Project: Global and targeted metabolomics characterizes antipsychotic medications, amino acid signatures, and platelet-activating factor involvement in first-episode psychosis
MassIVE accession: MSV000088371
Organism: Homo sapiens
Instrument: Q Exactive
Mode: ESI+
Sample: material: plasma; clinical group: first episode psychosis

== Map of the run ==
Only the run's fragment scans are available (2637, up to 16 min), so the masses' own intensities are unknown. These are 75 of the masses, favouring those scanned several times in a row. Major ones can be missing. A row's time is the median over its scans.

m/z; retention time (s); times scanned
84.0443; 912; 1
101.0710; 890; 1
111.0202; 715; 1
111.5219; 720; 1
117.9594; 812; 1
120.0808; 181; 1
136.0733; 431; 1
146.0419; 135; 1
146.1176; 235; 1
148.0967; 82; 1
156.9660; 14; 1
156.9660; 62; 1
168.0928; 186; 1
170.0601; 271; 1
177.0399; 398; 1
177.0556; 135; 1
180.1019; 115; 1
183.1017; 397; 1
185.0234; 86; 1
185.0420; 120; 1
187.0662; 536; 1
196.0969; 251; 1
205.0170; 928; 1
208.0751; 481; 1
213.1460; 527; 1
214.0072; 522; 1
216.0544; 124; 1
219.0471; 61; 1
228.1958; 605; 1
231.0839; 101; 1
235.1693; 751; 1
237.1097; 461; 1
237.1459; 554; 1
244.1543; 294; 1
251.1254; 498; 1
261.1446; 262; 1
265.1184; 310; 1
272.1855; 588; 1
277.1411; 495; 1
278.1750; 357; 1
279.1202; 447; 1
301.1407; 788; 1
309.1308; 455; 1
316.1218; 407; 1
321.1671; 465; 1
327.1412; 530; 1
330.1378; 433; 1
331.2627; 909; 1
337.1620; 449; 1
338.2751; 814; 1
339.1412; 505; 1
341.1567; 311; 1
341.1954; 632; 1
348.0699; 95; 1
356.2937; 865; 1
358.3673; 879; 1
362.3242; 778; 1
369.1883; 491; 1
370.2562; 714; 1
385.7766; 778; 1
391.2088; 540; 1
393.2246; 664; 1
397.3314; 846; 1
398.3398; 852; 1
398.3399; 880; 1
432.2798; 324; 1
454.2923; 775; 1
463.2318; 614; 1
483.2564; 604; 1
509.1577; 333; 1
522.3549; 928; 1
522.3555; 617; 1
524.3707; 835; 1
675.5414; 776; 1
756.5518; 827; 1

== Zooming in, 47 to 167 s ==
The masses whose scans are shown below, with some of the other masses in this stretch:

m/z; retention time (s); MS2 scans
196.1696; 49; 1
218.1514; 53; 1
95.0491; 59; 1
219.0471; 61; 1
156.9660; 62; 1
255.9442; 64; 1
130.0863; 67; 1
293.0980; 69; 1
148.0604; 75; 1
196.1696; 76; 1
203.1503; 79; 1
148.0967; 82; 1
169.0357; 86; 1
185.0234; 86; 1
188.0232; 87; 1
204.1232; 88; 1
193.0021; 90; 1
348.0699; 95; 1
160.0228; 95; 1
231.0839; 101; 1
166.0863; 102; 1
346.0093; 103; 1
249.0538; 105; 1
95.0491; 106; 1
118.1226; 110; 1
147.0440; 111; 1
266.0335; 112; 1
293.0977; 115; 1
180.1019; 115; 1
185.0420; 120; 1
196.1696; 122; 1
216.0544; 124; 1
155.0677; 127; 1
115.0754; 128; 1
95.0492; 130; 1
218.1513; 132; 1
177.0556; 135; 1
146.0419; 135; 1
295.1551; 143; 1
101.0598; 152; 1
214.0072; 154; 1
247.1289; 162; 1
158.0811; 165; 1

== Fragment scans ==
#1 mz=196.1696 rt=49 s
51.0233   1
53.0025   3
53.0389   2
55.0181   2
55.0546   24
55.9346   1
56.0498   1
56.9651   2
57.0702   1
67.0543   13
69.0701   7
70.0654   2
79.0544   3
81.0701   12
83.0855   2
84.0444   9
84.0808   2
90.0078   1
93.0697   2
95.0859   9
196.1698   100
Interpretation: Likely formula C12H21NO ([M+H]+, ion C12H22NO+). (p = 0.75).
Chance of each structure for C12H21NO [M+H]+: 5-[(E)-oct-1-enyl]pyrrolidin-2-one, CCCCCCC=CC1CCC(=O)N1 0.16; not listed 0.84
Peaks: 51.0233: C4H3+ loss of C8H19NO; 53.0025: C3HO+ loss of C9H21N; 53.0389: C4H5+ loss of C8H17NO; 55.0181: C3H3O+ loss of C9H19N; 55.0546: C4H7+ loss of C8H15NO; 56.0498: C3H6N+ loss of C9H16O; 57.0702: C4H9+ loss of C8H13NO; 67.0543: C5H7+ loss of C7H15NO; 69.0701: C5H9+ loss of C7H13NO; 70.0654: C4H8N+ loss of C8H14O; 79.0544: C6H7+ loss of C6H15NO; 81.0701: C6H9+ loss of C6H13NO; 83.0855: C6H11+ loss of C6H11NO; 84.0444: C4H6NO+ loss of C8H16; 84.0808: C5H10N+ loss of C7H12O; 93.0697: C7H9+ loss of C5H13NO; 95.0859: C7H11+ loss of C5H11NO; 196.1698: C12H22NO+ (precursor)

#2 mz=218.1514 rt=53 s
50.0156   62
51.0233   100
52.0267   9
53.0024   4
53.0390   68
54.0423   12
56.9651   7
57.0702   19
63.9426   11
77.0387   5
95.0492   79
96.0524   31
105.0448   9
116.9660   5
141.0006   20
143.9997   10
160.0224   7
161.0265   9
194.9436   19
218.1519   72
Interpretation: Ion formula C12H21NNaO+; adduct and structure open. This ion alone may not settle the call. (p = 0.97).
Peaks: 50.0156: C4H2+•; 51.0233: C4H3+ loss of C8H18NNaO; 53.0024: C3HO+ loss of C9H20NNa; 53.0390: C4H5+ loss of C8H16NNaO; 57.0702: C4H9+ loss of C8H12NNaO; 77.0387: C6H5+; 95.0492: C6H7O+ loss of C6H14NNa; 218.1519: C12H21NNaO+ (precursor)

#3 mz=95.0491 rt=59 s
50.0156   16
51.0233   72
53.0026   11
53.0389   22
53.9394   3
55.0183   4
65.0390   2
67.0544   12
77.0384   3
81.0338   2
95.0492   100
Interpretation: Ion formula C6H7O+; adduct and structure open. (p = 1.00).
Peaks: 50.0156: C4H2+•; 51.0233: C4H3+ loss of C2H4O; 53.0026: C3HO+ loss of C3H6; 53.0389: C4H5+ loss of C2H2O; 55.0183: C3H3O+ loss of C3H4; 67.0544: C5H7+ loss of CO; 77.0384: C6H5+ loss of H2O; 95.0492: C6H7O+ (precursor)

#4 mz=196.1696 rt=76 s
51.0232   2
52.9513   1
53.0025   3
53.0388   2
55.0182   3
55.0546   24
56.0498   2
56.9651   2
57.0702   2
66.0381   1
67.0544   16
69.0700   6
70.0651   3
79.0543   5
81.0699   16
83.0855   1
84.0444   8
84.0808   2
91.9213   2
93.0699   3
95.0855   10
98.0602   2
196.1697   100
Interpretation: Likely formula C12H21NO ([M+H]+, ion C12H22NO+). (p = 0.75).
Chance of each structure for C12H21NO [M+H]+: 5-[(E)-oct-1-enyl]pyrrolidin-2-one, CCCCCCC=CC1CCC(=O)N1 0.16; not listed 0.84
Peaks: 51.0232: C4H3+ loss of C8H19NO; 53.0025: C3HO+ loss of C9H21N; 53.0388: C4H5+ loss of C8H17NO; 55.0182: C3H3O+ loss of C9H19N; 55.0546: C4H7+ loss of C8H15NO; 56.0498: C3H6N+ loss of C9H16O; 57.0702: C4H9+ loss of C8H13NO; 67.0544: C5H7+ loss of C7H15NO; 69.0700: C5H9+ loss of C7H13NO; 70.0651: C4H8N+ loss of C8H14O; 79.0543: C6H7+ loss of C6H15NO; 81.0699: C6H9+ loss of C6H13NO; 83.0855: C6H11+ loss of C6H11NO; 84.0444: C4H6NO+ loss of C8H16; 84.0808: C5H10N+ loss of C7H12O; 93.0699: C7H9+ loss of C5H13NO; 95.0855: C7H11+ loss of C5H11NO; 98.0602: C5H8NO+ loss of C7H14; 196.1697: C12H22NO+ (precursor)

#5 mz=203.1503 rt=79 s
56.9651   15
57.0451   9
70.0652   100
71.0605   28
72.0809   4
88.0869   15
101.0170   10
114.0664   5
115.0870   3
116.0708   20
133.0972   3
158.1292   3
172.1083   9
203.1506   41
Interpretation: Level 2: Symmetric dimethylarginine | C8H18N4O2 | [M+H]+ | OC(=O)C(N)CCCNC(=NC)NC The isomer N,N-dimethylarginine (CN(C)C(=N)NCCCC(N)C(=O)O) fits about as well.
Peaks: 57.0451: C2H5N2+ loss of C6H14N2O2; 70.0652: C4H8N+ loss of C4H11N3O2; 71.0605: C3H7N2+ loss of C5H12N2O2; 72.0809: C4H10N+ loss of C4H9N3O2; 88.0869: C3H10N3+ loss of C5H9NO2; 115.0870: C5H11N2O+ loss of C3H8N2O; 116.0708: C5H10NO2+ loss of C3H9N3; 133.0972: C5H13N2O2+ loss of C3H6N2; 158.1292: C7H16N3O+ loss of CH3NO; 172.1083: C7H14N3O2+ loss of CH5N; 203.1506: C8H19N4O2+ (precursor)

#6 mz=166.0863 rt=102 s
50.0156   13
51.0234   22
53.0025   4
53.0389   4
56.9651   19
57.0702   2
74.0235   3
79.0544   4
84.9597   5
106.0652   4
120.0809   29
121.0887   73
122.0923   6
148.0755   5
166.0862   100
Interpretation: Likely formula C9H11NO2 ([M+H]+, ion C9H12NO2+). (p = 0.92). Likely class: Pyridines and derivatives.
Peaks: 50.0156: C4H2+•; 51.0234: C4H3+ loss of C5H9NO2; 53.0025: C3HO+ loss of C6H11NO; 53.0389: C4H5+ loss of C5H7NO2; 74.0235: C2H4NO2+ loss of C7H8; 79.0544: C6H7+ loss of C3H5NO2; 106.0652: C7H8N+ loss of C2H4O2; 120.0809: C8H10N+ loss of CH2O2; 121.0887: C8H11N+•; 148.0755: C9H10NO+ loss of H2O; 166.0862: C9H12NO2+ (precursor)

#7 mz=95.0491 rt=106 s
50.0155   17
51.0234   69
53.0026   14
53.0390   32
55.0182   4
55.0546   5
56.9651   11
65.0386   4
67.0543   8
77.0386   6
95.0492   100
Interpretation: Ion formula C6H7O+; adduct and structure open. (p = 1.00).
Peaks: 50.0155: C4H2+•; 51.0234: C4H3+ loss of C2H4O; 53.0026: C3HO+ loss of C3H6; 53.0390: C4H5+ loss of C2H2O; 55.0182: C3H3O+ loss of C3H4; 65.0386: C5H5+ loss of CH2O; 67.0543: C5H7+ loss of CO; 77.0386: C6H5+ loss of H2O; 95.0492: C6H7O+ (precursor)

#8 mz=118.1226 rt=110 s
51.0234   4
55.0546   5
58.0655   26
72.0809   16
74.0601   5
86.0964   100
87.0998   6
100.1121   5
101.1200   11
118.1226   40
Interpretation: Ion formula C6H16NO+; adduct and structure open. (p = 1.00).
Chance of each structure for C6H15NO [M+H]+: N,N-diethylethanamine oxide, CC[N+]([O-])(CC)CC 0.10; not listed 0.90
Peaks: 55.0546: C4H7+; 58.0655: C3H8N+ loss of C3H8O; 72.0809: C4H10N+ loss of C2H6O; 74.0601: C3H8NO+ loss of C3H8; 86.0964: C5H12N+ loss of CH4O; 100.1121: C6H14N+ loss of H2O; 118.1226: C6H16NO+ (precursor)

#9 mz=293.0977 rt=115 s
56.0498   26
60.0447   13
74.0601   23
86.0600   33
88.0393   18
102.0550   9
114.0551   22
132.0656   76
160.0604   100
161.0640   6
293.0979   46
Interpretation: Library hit: EDTA; C10H16N2O8; [M+H]+; C(CN(CC(=O)O)CC(=O)O)N(CC(=O)O)CC(=O)O.
Peaks: 56.0498: C3H6N+; 60.0447: C2H6NO+; 74.0601: C3H8NO+; 86.0600: C4H8NO+; 88.0393: C3H6NO2+; 102.0550: C4H8NO2+ loss of C6H9NO6; 114.0551: C5H8NO2+ loss of C5H9NO6; 132.0656: C5H10NO3+ loss of C5H7NO5; 160.0604: C6H10NO4+ loss of C4H7NO4; 293.0979: C10H17N2O8+ (precursor)

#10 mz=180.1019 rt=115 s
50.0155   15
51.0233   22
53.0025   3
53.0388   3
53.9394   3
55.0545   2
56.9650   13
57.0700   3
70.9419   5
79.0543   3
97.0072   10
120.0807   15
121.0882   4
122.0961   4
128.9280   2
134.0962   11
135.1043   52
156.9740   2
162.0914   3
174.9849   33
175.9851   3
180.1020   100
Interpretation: Ion formula C10H14NO2+; adduct and structure open. (p = 1.00).
Chance of each structure for C10H14NO2 [M]+: 2-(2,4,6-trimethylpyridin-1-ium-1-yl)acetic acid, Cc1cc(C)[n+](CC(=O)O)c(C)c1 0.39; not listed 0.61
Peaks: 50.0155: C4H2+•; 51.0233: C4H3+ loss of C6H11NO2; 53.0025: C3HO+ loss of C7H13NO; 53.0388: C4H5+ loss of C6H9NO2; 55.0545: C4H7+ loss of C6H7NO2; 57.0700: C4H9+ loss of C6H5NO2; 79.0543: C6H7+ loss of C4H7NO2; 120.0807: C8H10N+ loss of C2H4O2; 122.0961: C8H12N+ loss of C2H2O2; 134.0962: C9H12N+ loss of CH2O2; 135.1043: C9H13N+•; 162.0914: C10H12NO+ loss of H2O; 180.1020: C10H14NO2+ (precursor)

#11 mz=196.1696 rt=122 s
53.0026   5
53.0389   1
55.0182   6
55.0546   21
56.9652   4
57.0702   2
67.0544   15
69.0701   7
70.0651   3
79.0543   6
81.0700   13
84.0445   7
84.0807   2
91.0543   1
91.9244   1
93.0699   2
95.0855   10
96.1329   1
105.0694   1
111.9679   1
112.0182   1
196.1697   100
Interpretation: Likely formula C12H21NO ([M+H]+, ion C12H22NO+). (p = 0.74).
Chance of each structure for C12H21NO [M+H]+: 5-[(E)-oct-1-enyl]pyrrolidin-2-one, CCCCCCC=CC1CCC(=O)N1 0.16; not listed 0.84
Peaks: 53.0026: C3HO+ loss of C9H21N; 53.0389: C4H5+ loss of C8H17NO; 55.0182: C3H3O+ loss of C9H19N; 55.0546: C4H7+ loss of C8H15NO; 57.0702: C4H9+ loss of C8H13NO; 67.0544: C5H7+ loss of C7H15NO; 69.0701: C5H9+ loss of C7H13NO; 70.0651: C4H8N+ loss of C8H14O; 79.0543: C6H7+ loss of C6H15NO; 81.0700: C6H9+ loss of C6H13NO; 84.0445: C4H6NO+ loss of C8H16; 84.0807: C5H10N+ loss of C7H12O; 91.0543: C7H7+; 93.0699: C7H9+ loss of C5H13NO; 95.0855: C7H11+ loss of C5H11NO; 105.0694: C8H9+; 196.1697: C12H22NO+ (precursor)

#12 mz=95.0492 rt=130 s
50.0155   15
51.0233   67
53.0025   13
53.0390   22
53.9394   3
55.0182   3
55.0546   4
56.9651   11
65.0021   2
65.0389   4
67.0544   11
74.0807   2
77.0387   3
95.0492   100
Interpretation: Ion formula C6H7O+; adduct and structure open. (p = 1.00). Likely class: Phenols. Possibly formed in the source.
Peaks: 50.0155: C4H2+•; 51.0233: C4H3+ loss of C2H4O; 53.0025: C3HO+ loss of C3H6; 53.0390: C4H5+ loss of C2H2O; 55.0182: C3H3O+ loss of C3H4; 65.0389: C5H5+ loss of CH2O; 67.0544: C5H7+ loss of CO; 77.0387: C6H5+ loss of H2O; 95.0492: C6H7O+ (precursor)

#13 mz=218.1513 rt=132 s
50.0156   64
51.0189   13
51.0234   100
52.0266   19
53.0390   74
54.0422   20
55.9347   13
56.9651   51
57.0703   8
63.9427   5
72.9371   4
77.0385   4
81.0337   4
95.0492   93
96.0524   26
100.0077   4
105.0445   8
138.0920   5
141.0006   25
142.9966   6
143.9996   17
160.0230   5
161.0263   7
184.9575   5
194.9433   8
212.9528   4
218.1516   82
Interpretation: Ion formula C12H21NNaO+; adduct and structure open. This ion alone may not settle the call. (p = 0.95).
Peaks: 50.0156: C4H2+•; 51.0234: C4H3+ loss of C8H18NNaO; 53.0390: C4H5+ loss of C8H16NNaO; 57.0703: C4H9+ loss of C8H12NNaO; 77.0385: C6H5+; 95.0492: C6H7O+ loss of C6H14NNa; 138.0920: C8H12NO+ loss of C4H9Na; 218.1516: C12H21NNaO+ (precursor)

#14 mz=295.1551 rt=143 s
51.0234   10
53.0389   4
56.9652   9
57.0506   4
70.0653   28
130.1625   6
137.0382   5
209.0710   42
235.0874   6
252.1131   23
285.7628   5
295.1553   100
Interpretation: Likely formula C17H18N4O ([M+H]+, ion C17H19N4O+). (p = 0.86).
Chance of each structure for C17H18N4O [M+H]+: 6-piperazin-1-yl-11H-benzo[b][1,4]benzodiazepin-3-ol, Oc1ccc2c(c1)N=C(N1CCNCC1)c1ccccc1N2 0.28; 6-piperazin-1-yl-11H-benzo[b][1,4]benzodiazepin-8-ol, Oc1ccc2c(c1)C(N1CCNCC1)=Nc1ccccc1N2 0.09; O=C1CC=CC2=C1C(N1CCNCC1)=Nc1ccccc1N2 0.07; 6-piperazin-1-yl-11H-benzo[b][1,4]benzodiazepin-2-ol, Oc1ccc2c(c1)Nc1ccccc1C(N1CCNCC1)=N2 (in silico) 0.04; not listed 0.52
Peaks: 51.0234: C4H3+; 53.0389: C4H5+; 70.0653: C4H8N+; 209.0710: C13H9N2O+ loss of C4H10N2; 235.0874: C15H11N2O+ loss of C2H8N2; 252.1131: C15H14N3O+ loss of C2H5N; 295.1553: C17H19N4O+ (precursor)

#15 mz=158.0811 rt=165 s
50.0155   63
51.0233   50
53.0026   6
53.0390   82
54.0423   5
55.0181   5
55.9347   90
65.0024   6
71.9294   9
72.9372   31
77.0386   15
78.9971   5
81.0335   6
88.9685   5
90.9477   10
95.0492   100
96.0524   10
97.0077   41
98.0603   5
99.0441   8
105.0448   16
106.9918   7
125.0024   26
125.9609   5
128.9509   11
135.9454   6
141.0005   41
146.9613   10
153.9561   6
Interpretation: Ion formula C7H12NO3+; adduct and structure open. (p = 0.97).
Peaks: 50.0155: C4H2+•; 51.0233: C4H3+ loss of C3H9NO3; 53.0026: C3HO+ loss of C4H11NO2; 53.0390: C4H5+ loss of C3H7NO3; 55.0181: C3H3O+ loss of C4H9NO2; 65.0024: C4HO+; 77.0386: C6H5+; 81.0335: C5H5O+ loss of C2H7NO2; 95.0492: C6H7O+ loss of CH5NO2; 98.0603: C5H8NO+ loss of C2H4O2; 99.0441: C5H7O2+ loss of C2H5NO

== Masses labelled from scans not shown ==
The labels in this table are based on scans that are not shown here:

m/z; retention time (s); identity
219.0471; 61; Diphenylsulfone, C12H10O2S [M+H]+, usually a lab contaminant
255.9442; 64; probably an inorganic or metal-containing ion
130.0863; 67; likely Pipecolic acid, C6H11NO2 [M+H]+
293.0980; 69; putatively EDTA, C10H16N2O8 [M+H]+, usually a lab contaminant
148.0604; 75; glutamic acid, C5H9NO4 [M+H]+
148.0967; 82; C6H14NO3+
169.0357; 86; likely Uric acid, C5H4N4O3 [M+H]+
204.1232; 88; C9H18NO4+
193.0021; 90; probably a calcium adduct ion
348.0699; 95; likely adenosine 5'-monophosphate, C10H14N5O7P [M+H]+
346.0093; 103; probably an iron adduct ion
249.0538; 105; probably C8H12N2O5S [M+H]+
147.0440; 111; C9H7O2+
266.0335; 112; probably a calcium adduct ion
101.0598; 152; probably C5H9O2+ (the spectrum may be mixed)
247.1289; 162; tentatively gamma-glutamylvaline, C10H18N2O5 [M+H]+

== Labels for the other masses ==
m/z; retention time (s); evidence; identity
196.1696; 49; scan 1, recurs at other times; probably C12H21NO [M+H]+ (perhaps background, or a peak's tail)
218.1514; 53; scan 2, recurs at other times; probably C12H21NNaO+ (perhaps background, or a peak's tail)
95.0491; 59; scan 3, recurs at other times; C6H7O+ (perhaps background, or a peak's tail)
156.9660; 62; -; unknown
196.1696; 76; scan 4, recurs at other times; probably C12H21NO [M+H]+ (perhaps background, or a peak's tail)
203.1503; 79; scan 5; putatively Symmetric dimethylarginine or an isomer, C8H18N4O2 [M+H]+
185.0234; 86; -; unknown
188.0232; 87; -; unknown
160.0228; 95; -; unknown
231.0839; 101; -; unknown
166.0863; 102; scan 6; probably C9H11NO2 [M+H]+
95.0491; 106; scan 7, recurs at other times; C6H7O+ (perhaps background, or a peak's tail)
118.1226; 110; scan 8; C6H16NO+
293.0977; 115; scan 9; putatively EDTA, C10H16N2O8 [M+H]+, usually a lab contaminant
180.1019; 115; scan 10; C10H14NO2+
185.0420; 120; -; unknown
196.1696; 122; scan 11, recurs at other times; probably C12H21NO [M+H]+ (perhaps background, or a peak's tail)
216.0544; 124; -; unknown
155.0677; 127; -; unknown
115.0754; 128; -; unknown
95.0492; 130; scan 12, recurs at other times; C6H7O+ (perhaps background, or a peak's tail)
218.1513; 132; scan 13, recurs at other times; probably C12H21NNaO+ (perhaps background, or a peak's tail)
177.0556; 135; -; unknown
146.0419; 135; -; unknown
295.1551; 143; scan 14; probably C17H18N4O [M+H]+
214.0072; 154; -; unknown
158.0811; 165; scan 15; C7H12NO3+